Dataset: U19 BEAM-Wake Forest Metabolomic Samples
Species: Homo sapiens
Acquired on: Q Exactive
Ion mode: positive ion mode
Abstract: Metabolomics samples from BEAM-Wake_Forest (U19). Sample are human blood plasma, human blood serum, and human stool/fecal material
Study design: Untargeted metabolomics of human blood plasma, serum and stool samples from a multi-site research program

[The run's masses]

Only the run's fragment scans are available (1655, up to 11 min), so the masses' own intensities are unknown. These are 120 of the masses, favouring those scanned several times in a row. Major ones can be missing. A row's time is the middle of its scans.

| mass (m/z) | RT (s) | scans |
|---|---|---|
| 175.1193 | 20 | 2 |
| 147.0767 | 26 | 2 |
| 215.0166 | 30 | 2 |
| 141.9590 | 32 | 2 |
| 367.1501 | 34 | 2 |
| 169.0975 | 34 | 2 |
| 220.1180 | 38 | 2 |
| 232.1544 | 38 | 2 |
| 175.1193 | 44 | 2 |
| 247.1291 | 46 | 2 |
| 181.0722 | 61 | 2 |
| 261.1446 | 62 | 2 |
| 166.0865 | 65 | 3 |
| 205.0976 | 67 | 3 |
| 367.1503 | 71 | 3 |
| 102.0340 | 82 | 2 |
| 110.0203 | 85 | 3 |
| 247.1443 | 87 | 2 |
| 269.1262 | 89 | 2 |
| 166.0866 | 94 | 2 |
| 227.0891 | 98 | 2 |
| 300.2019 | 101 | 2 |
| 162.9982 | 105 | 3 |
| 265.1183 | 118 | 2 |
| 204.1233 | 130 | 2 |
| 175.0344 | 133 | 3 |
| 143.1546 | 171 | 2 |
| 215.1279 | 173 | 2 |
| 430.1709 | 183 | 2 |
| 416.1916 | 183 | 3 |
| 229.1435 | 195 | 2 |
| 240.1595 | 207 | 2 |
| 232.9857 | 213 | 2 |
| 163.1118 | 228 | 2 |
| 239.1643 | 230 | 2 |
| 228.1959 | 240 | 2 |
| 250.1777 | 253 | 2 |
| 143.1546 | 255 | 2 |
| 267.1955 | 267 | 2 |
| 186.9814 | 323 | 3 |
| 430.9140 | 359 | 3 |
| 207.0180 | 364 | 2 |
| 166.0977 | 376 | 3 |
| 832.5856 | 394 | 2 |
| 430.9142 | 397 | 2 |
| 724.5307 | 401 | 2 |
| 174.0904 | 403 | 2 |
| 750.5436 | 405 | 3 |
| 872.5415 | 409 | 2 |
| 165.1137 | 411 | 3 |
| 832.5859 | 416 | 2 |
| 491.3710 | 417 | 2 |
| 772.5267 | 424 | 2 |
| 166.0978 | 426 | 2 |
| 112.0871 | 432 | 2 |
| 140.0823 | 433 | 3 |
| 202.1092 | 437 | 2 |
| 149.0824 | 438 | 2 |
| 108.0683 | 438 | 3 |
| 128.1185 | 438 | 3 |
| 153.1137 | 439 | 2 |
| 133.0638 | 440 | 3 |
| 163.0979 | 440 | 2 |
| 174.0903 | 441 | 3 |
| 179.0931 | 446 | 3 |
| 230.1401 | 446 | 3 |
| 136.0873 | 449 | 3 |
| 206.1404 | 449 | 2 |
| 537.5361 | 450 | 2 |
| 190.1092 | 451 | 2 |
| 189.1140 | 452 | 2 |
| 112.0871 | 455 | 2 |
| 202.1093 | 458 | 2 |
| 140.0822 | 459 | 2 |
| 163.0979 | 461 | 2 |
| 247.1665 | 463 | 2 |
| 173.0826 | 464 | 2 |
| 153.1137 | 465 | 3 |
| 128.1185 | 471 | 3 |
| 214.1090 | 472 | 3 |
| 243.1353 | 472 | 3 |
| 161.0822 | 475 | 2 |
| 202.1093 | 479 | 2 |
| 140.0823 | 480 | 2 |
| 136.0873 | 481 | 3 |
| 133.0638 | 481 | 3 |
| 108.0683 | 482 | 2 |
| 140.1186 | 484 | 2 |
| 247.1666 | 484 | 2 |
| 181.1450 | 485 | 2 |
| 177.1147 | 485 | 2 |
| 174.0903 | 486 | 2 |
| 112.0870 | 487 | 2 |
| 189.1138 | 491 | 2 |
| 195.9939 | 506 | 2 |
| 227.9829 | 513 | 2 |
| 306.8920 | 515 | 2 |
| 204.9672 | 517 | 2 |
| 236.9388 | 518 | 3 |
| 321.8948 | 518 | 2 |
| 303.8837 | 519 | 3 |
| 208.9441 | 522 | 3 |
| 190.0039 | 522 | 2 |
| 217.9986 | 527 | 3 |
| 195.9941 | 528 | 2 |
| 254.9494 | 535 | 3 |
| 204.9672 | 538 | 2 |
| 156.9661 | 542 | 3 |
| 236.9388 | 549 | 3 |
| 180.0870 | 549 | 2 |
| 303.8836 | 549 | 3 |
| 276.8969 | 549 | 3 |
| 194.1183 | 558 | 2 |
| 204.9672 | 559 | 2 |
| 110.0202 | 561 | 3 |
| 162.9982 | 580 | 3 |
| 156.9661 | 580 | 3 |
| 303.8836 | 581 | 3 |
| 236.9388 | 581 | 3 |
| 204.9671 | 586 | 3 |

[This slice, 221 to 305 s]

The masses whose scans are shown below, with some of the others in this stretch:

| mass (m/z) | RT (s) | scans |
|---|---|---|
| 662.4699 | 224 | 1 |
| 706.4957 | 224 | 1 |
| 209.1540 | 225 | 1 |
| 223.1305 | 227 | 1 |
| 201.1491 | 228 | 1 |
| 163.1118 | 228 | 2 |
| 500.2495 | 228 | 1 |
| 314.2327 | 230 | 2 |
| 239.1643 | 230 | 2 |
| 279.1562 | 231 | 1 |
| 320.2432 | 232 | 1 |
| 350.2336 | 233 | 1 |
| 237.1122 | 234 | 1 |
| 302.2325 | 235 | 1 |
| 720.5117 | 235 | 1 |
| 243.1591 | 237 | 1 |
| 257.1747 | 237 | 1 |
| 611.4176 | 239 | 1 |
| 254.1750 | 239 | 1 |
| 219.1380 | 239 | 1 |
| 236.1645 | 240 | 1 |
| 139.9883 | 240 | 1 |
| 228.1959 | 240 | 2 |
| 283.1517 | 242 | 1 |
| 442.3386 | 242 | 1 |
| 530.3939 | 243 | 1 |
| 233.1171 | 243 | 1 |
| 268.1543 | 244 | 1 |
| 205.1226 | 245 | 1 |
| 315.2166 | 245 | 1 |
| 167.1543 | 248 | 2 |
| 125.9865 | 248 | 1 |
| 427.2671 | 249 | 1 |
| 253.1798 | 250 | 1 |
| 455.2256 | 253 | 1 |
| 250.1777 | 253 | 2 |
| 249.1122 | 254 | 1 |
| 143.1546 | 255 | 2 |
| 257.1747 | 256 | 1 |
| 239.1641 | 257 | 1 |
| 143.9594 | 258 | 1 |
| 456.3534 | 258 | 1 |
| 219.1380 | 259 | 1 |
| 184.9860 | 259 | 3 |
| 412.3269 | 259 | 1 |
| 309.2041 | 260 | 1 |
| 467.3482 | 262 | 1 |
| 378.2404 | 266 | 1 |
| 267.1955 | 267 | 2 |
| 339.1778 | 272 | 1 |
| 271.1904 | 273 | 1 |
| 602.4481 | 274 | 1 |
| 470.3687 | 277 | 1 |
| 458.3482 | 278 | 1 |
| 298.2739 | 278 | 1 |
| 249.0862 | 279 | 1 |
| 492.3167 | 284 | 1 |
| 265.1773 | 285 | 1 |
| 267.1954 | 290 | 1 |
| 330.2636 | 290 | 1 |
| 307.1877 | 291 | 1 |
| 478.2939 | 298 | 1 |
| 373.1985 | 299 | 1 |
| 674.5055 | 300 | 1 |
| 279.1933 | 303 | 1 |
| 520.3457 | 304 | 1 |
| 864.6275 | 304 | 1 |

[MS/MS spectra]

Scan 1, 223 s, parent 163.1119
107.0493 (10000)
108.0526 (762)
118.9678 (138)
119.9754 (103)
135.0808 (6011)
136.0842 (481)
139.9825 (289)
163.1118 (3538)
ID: The ion is C11H15O+. Confidence 1.00.
Peak formulas, by exact mass:
  163.1118 precursor
  135.0808 C9H11O+
  107.0493 C7H7O+
Structure candidates for C11H16O2 [M+H-H2O]+, most likely first:
  1-(4-ethoxyphenyl)propan-1-ol, CCOc1ccc(C(O)CC)cc1 (18%)
  not listed (82%)

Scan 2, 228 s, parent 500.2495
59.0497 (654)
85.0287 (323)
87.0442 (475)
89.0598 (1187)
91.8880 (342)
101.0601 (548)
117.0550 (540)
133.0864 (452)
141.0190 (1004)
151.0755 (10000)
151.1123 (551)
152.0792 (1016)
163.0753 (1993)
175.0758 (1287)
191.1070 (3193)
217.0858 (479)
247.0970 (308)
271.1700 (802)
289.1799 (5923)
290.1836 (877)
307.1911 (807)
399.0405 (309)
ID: C24H38NO10+; most likely C24H34O10 as [M+NH4]+. No structure assigned. Confidence 0.96.
Peak formulas, by exact mass:
  307.1911 C18H27O4+
  289.1799 C18H25O3+
  271.1700 C18H23O2+
  217.0858 C13H13O3+
  191.1070 C12H15O2+
  175.0758 C11H11O2+
  163.0753 C10H11O2+
  151.1123 C10H15O+
  151.0755 C9H11O2+
  141.0190 C6H5O4+
  133.0864 C6H13O3+
  117.0550 C5H9O3+
  101.0601 C5H9O2+
  89.0598 C4H9O2+
  87.0442 C4H7O2+
  59.0497 C3H7O+

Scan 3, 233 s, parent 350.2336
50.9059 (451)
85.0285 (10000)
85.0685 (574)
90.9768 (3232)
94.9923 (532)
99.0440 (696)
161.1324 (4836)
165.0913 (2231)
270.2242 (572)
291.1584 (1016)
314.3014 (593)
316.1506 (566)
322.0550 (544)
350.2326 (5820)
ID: The ion is C20H32NO4+. Confidence 1.00.
Peak formulas, by exact mass:
  350.2326 precursor
  165.0913 C10H13O2+
  161.1324 C12H17+
  99.0440 C5H7O2+
  85.0285 C4H5O2+

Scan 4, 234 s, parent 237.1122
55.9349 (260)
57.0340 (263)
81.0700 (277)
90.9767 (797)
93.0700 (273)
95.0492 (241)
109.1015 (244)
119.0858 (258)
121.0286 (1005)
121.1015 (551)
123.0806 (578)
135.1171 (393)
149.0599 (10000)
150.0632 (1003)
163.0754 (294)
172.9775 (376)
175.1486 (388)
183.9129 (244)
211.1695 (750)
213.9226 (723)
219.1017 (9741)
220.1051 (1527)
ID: C13H17O4+; most likely C13H16O4 as [M+H]+. No structure assigned. Confidence 1.00.
Peak formulas, by exact mass:
  219.1017 C13H15O3+
  149.0599 C9H9O2+
  123.0806 C8H11O+
  121.1015 C9H13+
  121.0286 C7H5O2+

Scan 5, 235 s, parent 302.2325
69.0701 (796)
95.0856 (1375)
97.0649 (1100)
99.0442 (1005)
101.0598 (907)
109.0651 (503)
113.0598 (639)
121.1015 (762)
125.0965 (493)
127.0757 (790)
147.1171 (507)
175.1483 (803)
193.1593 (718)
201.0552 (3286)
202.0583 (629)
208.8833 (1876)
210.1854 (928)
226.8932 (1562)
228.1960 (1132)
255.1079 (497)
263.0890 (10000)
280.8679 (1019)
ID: C16H32NO4+; most likely C16H28O4 as [M+NH4]+. No structure assigned. Some main peaks are unassigned, so the spectrum may be mixed.

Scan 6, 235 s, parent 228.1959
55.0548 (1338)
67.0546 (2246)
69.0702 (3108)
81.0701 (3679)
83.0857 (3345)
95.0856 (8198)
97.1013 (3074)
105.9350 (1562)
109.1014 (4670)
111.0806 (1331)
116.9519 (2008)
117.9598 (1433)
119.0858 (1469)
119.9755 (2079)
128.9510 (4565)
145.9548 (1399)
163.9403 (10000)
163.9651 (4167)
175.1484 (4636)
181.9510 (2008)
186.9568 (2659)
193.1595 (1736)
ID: The ion is C13H26NO2+. Confidence 1.00.
Peak formulas, by exact mass:
  193.1595 C13H21O+
  175.1484 C13H19+
  119.0858 C9H11+
  111.0806 C7H11O+
  109.1014 C8H13+
  97.1013 C7H13+
  95.0856 C7H11+
  83.0857 C6H11+
  81.0701 C6H9+
  69.0702 C5H9+
  67.0546 C5H7+
  55.0548 C4H7+

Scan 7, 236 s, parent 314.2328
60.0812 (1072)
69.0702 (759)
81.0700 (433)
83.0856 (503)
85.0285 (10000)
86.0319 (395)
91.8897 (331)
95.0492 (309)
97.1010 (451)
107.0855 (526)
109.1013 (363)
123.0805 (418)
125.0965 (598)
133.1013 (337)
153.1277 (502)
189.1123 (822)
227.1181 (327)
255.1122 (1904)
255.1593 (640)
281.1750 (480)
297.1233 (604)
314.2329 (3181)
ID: [M+H]+ of CAR 10:1, C17H31NO4 (rule-based lipid annotation).
Peak formulas, by exact mass:
  314.2329 precursor
  255.1593 C14H23O4+
  189.1123 C9H17O4+
  153.1277 C10H17O+
  125.0965 C8H13O+
  123.0805 C8H11O+
  107.0855 C8H11+
  97.1010 C7H13+
  85.0285 C4H5O2+
  83.0856 C6H11+
  81.0700 C6H9+
  69.0702 C5H9+
  60.0812 C3H10N+

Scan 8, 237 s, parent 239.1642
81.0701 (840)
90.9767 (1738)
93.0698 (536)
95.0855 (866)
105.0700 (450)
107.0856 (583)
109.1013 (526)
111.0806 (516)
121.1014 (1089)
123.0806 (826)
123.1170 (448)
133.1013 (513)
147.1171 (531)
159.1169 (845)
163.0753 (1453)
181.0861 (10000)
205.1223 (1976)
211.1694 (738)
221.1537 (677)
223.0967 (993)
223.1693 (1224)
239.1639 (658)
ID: The ion is C14H23O3+. Confidence 0.99.
Peak formulas, by exact mass:
  239.1639 precursor
  221.1537 C14H21O2+
  211.1694 C13H23O2+
  205.1223 C13H17O2+
  181.0861 C10H13O3+
  159.1169 C12H15+
  147.1171 C11H15+
  133.1013 C10H13+
  123.1170 C9H15+
  123.0806 C8H11O+
  121.1014 C9H13+
  111.0806 C7H11O+
  109.1013 C8H13+
  107.0856 C8H11+
  105.0700 C8H9+
  95.0855 C7H11+
  93.0698 C7H9+
  81.0701 C6H9+

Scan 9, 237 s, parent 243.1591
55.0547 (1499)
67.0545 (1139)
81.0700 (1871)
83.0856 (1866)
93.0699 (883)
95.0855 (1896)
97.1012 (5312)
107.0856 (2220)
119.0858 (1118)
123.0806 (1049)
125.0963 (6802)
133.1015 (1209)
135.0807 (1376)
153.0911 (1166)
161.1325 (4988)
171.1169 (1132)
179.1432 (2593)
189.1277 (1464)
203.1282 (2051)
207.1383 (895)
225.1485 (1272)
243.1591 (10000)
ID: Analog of Dodecanedioic acid (O=C(O)CCCCCCCCCCC(=O)O); mass difference +12.0000, +C. (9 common, 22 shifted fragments) Formula C13H22O4, [M+H]+. The scaffold is a hypothesis.
Peak formulas, by exact mass:
  243.1591 precursor
  225.1485 C13H21O3+
  207.1383 C13H19O2+
  189.1277 C13H17O+
  179.1432 C12H19O+
  171.1169 C13H15+
  161.1325 C12H17+
  133.1015 C10H13+
  125.0963 C8H13O+
  123.0806 C8H11O+
  119.0858 C9H11+
  107.0856 C8H11+
  97.1012 C7H13+
  95.0855 C7H11+
  93.0699 C7H9+
  83.0856 C6H11+
  81.0700 C6H9+
  67.0545 C5H7+
  55.0547 C4H7+

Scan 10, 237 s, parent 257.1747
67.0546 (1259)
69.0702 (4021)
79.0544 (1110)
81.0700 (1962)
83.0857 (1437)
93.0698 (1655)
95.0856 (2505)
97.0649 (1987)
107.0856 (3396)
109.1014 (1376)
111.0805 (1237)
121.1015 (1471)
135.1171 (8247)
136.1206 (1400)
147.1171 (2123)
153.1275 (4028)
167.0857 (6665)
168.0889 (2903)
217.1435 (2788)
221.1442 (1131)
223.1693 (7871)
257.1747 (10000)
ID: Tentative composition C14H25O4+. Confidence 0.78.
Peak formulas, by exact mass:
  257.1747 precursor
  217.1435 C11H21O4+
  153.1275 C10H17O+
  147.1171 C11H15+
  135.1171 C10H15+
  121.1015 C9H13+
  111.0805 C7H11O+
  109.1014 C8H13+
  107.0856 C8H11+
  97.0649 C6H9O+
  95.0856 C7H11+
  93.0698 C7H9+
  83.0857 C6H11+
  81.0700 C6H9+
  79.0544 C6H7+
  69.0702 C5H9+
  67.0546 C5H7+
Structure candidates for C14H24O4 [M+H]+, most likely first:
  1,5-dioxacyclohexadecane-6,16-dione, O=C1CCCCCCCCCC(=O)OCCCO1 (27%)
  2-methyl-1,4-dioxacyclopentadecane-5,15-dione, CC1COC(=O)CCCCCCCCCC(=O)O1 (19%)
  not listed (54%)

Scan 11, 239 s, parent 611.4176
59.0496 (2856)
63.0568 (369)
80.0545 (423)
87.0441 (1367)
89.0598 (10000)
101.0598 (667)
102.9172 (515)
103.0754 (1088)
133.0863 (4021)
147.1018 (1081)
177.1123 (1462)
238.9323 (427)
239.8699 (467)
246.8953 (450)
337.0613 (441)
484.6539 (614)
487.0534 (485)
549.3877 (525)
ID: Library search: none. No formula scored well. Fragments with one fitting formula: 147.1018 C7H15O3+, 133.0863 C6H13O3+, 103.0754 C5H11O2+, 101.0598 C5H9O2+, 89.0598 C4H9O2+, 87.0441 C4H7O2+, 59.0496 C3H7O+. Possible markers: 133.0863 (polyethylene glycol unit), 89.0598 (polyethylene glycol unit).

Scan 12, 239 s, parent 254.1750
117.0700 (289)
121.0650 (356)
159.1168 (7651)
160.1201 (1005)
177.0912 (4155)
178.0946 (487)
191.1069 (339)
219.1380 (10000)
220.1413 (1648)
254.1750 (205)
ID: C14H24NO3+; most likely C14H20O3 as [M+NH4]+. No structure assigned. Confidence 0.99.
Peak formulas, by exact mass:
  254.1750 precursor
  219.1380 C14H19O2+
  177.0912 C11H13O2+
  159.1168 C12H15+

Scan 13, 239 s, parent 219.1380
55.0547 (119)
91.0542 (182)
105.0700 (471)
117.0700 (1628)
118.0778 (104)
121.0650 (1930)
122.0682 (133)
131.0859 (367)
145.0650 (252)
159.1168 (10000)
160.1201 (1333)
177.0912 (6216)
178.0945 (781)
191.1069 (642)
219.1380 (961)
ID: Comes out with scan 12, and the two masses fit one molecule, C14H20O3, as [M+NH4]+ there and [M+H-H2O]+ here. The ion is then C14H19O2+.
Peak formulas, by exact mass:
  219.1380 precursor
  191.1069 C12H15O2+
  177.0912 C11H13O2+
  159.1168 C12H15+
  121.0650 C8H9O+
  117.0700 C9H9+
  105.0700 C8H9+

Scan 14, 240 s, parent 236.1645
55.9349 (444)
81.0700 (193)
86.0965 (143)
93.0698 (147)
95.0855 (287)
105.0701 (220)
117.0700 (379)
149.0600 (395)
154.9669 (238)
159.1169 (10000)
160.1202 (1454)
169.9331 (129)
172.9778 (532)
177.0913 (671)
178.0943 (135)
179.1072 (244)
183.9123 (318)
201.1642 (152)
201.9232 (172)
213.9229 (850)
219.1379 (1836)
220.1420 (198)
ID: The ion is C14H22NO2+. Confidence 0.99.
Peak formulas, by exact mass:
  219.1379 C14H19O2+
  177.0913 C11H13O2+
  159.1169 C12H15+

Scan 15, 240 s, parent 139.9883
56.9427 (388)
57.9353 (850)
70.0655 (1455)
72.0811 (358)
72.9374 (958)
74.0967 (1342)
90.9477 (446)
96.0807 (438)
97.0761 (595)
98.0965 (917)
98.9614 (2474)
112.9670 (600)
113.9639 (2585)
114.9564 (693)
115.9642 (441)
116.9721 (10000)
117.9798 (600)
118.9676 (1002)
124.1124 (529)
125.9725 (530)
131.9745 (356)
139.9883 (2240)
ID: Reads as inorganic or metal-containing ion. Confidence 0.80.

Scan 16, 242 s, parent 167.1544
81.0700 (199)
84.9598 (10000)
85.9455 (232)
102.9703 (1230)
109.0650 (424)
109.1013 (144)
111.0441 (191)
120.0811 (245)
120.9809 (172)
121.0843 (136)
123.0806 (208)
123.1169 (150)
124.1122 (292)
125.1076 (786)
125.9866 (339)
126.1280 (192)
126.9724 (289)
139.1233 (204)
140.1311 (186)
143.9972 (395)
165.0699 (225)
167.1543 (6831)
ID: Tentative composition C10H19N2+. The call may need more than this one scan. Some main peaks are unassigned, so the spectrum may be mixed.

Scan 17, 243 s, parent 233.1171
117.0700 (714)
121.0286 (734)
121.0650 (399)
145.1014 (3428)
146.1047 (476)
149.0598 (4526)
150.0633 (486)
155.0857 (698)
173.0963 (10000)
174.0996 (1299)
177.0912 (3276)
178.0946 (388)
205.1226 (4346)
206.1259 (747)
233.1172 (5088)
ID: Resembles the [M+H-H2O]+ spectrum of Ibuprofen carboxy acid (CC(Cc1ccc(C(C)C(=O)O)cc1)C(=O)O, m/z 219.1016); the precursor differs by +CH2. 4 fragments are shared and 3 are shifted. Ion formula C14H17O3+. Likely change: one more CH2 (methylated form or homolog). Treat the relationship as a lead only.
Peak formulas, by exact mass:
  233.1172 precursor
  205.1226 C13H17O2+
  177.0912 C11H13O2+
  173.0963 C12H13O+
  155.0857 C12H11+
  145.1014 C11H13+
  121.0650 C8H9O+
  117.0700 C9H9+

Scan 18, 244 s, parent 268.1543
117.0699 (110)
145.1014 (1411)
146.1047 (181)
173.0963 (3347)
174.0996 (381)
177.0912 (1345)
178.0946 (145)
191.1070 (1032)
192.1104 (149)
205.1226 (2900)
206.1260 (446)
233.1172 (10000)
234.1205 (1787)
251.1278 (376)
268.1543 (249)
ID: The ion is C14H22NO4+. Confidence 1.00.
Peak formulas, by exact mass:
  268.1543 precursor
  233.1172 C14H17O3+
  205.1226 C13H17O2+
  191.1070 C12H15O2+
  177.0912 C11H13O2+
  173.0963 C12H13O+
  145.1014 C11H13+

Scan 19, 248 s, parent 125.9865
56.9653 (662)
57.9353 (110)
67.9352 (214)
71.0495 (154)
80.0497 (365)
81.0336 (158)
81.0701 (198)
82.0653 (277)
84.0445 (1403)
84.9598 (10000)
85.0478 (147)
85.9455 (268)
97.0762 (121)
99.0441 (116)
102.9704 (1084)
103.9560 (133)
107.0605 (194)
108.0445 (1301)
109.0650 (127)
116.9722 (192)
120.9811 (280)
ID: Likely calcium adduct ion: CaC3H4NO2+. Confidence 0.65.

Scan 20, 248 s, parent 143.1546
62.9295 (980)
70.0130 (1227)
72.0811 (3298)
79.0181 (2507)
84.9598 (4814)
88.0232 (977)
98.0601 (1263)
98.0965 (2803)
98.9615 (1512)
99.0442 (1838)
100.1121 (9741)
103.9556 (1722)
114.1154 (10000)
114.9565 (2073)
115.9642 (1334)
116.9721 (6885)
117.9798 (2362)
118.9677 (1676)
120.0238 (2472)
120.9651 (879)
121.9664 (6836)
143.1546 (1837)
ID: C8H19N2+; most likely C8H18N2 as [M+H]+. No structure assigned. Some main peaks are unassigned, so the spectrum may be mixed.

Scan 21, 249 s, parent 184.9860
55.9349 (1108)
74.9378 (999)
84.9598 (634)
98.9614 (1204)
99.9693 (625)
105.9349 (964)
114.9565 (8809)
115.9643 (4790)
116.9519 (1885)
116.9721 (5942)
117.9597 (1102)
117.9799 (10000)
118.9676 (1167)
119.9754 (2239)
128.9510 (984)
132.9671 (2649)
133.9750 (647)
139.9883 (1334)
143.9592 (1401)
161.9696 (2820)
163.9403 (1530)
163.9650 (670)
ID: Reads as inorganic or metal-containing ion. Confidence 0.80.

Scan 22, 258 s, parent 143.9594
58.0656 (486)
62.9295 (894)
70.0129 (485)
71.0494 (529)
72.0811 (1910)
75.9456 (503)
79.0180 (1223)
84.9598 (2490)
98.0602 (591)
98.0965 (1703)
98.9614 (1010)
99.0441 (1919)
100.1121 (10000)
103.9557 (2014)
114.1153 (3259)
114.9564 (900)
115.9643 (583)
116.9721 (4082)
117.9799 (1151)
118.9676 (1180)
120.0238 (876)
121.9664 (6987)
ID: Reads as inorganic or metal-containing ion. This scan alone may not settle the call. Confidence 0.78.

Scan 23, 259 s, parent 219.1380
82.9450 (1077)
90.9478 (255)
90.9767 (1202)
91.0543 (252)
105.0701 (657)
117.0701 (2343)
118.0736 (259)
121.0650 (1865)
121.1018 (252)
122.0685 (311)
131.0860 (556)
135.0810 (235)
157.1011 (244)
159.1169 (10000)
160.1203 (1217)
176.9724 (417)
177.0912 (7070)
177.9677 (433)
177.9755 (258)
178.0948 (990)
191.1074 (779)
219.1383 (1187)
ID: The ion is C14H19O2+. Confidence 1.00.
Peak formulas, by exact mass:
  219.1383 precursor
  191.1074 C12H15O2+
  177.0912 C11H13O2+
  159.1169 C12H15+
  131.0860 C10H11+
  121.0650 C8H9O+
  117.0701 C9H9+
  105.0701 C8H9+

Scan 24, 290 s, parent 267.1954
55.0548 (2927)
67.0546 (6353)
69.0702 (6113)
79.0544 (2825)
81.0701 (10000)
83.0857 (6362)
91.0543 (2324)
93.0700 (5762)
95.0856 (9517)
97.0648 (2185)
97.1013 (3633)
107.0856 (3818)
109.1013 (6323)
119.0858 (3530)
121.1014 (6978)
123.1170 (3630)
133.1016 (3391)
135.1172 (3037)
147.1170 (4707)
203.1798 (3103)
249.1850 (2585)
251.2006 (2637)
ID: The ion is C16H27O3+. Confidence 0.99.
Peak formulas, by exact mass:
  249.1850 C16H25O2+
  203.1798 C15H23+
  147.1170 C11H15+
  135.1172 C10H15+
  133.1016 C10H13+
  123.1170 C9H15+
  121.1014 C9H13+
  119.0858 C9H11+
  109.1013 C8H13+
  107.0856 C8H11+
  97.1013 C7H13+
  97.0648 C6H9O+
  95.0856 C7H11+
  93.0700 C7H9+
  91.0543 C7H7+
  83.0857 C6H11+
  81.0701 C6H9+
  79.0544 C6H7+
  69.0702 C5H9+
  67.0546 C5H7+
  55.0548 C4H7+

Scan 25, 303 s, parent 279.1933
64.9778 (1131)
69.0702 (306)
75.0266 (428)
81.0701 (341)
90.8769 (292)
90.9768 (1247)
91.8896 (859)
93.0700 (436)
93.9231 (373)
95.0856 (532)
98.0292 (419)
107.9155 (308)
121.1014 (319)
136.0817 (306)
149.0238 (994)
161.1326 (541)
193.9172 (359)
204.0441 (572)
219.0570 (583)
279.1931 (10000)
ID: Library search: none. No formula scored well. Fragments with one fitting formula: 95.0856 C7H11+, 81.0701 C6H9+, 69.0702 C5H9+.

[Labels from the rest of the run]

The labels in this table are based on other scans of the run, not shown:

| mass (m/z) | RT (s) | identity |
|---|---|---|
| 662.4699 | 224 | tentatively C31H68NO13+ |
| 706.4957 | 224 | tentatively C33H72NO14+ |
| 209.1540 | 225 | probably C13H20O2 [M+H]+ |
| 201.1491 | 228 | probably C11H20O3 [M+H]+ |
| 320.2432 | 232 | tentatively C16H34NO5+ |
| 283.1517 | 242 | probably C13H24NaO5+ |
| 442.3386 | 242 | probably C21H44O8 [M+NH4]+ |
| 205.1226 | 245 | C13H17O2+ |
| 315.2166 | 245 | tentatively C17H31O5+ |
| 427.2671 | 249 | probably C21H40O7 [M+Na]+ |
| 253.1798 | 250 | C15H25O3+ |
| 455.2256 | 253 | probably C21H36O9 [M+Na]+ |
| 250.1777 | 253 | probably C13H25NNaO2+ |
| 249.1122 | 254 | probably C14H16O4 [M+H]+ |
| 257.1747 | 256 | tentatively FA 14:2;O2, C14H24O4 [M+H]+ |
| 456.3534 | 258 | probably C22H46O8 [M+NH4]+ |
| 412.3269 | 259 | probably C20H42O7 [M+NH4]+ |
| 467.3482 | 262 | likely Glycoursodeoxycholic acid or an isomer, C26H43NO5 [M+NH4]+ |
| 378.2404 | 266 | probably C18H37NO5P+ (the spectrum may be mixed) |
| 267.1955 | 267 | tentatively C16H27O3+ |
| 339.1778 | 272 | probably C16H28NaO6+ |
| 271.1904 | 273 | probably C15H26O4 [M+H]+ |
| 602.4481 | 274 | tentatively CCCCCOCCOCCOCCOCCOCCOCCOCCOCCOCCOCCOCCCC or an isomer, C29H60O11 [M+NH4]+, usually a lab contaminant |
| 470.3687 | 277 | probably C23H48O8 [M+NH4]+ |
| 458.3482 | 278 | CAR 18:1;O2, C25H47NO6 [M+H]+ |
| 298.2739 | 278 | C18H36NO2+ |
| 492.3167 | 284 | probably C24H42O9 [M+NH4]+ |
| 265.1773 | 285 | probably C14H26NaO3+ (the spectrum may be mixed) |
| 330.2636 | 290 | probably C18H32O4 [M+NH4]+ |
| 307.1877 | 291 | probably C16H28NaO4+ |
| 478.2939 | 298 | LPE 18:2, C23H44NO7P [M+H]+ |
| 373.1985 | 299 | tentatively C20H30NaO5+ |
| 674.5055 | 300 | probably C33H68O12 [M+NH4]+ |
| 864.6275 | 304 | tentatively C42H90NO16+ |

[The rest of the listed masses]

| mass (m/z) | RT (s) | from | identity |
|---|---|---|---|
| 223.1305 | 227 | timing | probably [M+Na]+ of the molecule that gives 201.1491 (C11H20O3) |
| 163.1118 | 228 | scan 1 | C11H15O+ |
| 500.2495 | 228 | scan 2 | probably C24H34O10 [M+NH4]+ |
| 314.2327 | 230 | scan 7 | CAR 10:1, C17H31NO4 [M+H]+ |
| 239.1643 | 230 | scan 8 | C14H23O3+ |
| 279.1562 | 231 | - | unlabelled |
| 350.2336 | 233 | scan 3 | C20H32NO4+ |
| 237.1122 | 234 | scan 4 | probably C13H16O4 [M+H]+ |
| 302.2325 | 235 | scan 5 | probably C16H28O4 [M+NH4]+ (the spectrum may be mixed) |
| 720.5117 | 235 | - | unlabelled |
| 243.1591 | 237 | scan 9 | probably C13H22O4 [M+H]+ |
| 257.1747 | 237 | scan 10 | tentatively C14H25O4+ |
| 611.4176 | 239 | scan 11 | unlabelled |
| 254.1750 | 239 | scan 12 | probably C14H20O3 [M+NH4]+ |
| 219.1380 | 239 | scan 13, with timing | probably [M+H-H2O]+ of the molecule that gives 254.1750 (C14H20O3) |
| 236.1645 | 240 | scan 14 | C14H22NO2+ |
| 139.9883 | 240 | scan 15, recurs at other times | probably an inorganic or metal-containing ion (perhaps background, or a peak's tail) |
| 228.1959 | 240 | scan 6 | C13H26NO2+ |
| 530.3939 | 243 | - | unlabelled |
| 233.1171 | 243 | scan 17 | C14H17O3+ |
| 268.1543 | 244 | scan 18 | C14H22NO4+ |
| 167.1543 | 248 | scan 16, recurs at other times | tentatively C10H19N2+ (the spectrum may be mixed) (perhaps background, or a peak's tail) |
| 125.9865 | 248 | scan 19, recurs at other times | probably a calcium adduct ion (perhaps background, or a peak's tail) |
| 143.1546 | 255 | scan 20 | probably C8H18N2 [M+H]+ (the spectrum may be mixed) |
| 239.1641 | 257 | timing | probably [M+H-H2O]+ of the molecule that gives 257.1747 (tentatively FA 14:2;O2) |
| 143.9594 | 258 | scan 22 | probably an inorganic or metal-containing ion |
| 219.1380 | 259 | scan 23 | C14H19O2+ |
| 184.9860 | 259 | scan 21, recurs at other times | probably an inorganic or metal-containing ion (perhaps background, or a peak's tail) |
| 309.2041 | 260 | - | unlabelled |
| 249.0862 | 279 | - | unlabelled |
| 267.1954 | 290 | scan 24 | C16H27O3+ |
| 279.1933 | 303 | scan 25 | unlabelled |
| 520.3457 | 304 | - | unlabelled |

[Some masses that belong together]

- At 228 s, 2 masses probably come from one molecule, C11H20O3: 201.1491 [M+H]+ and 223.1305 [M+Na]+.
- At 239 s, 2 masses probably come from one molecule, C14H20O3: 254.1750 [M+NH4]+ and 219.1380 [M+H-H2O]+.
- At 256 s, 2 masses probably come from one molecule, tentatively FA 14:2;O2 (C14H24O4): 257.1747 [M+H]+ and 239.1641 [M+H-H2O]+.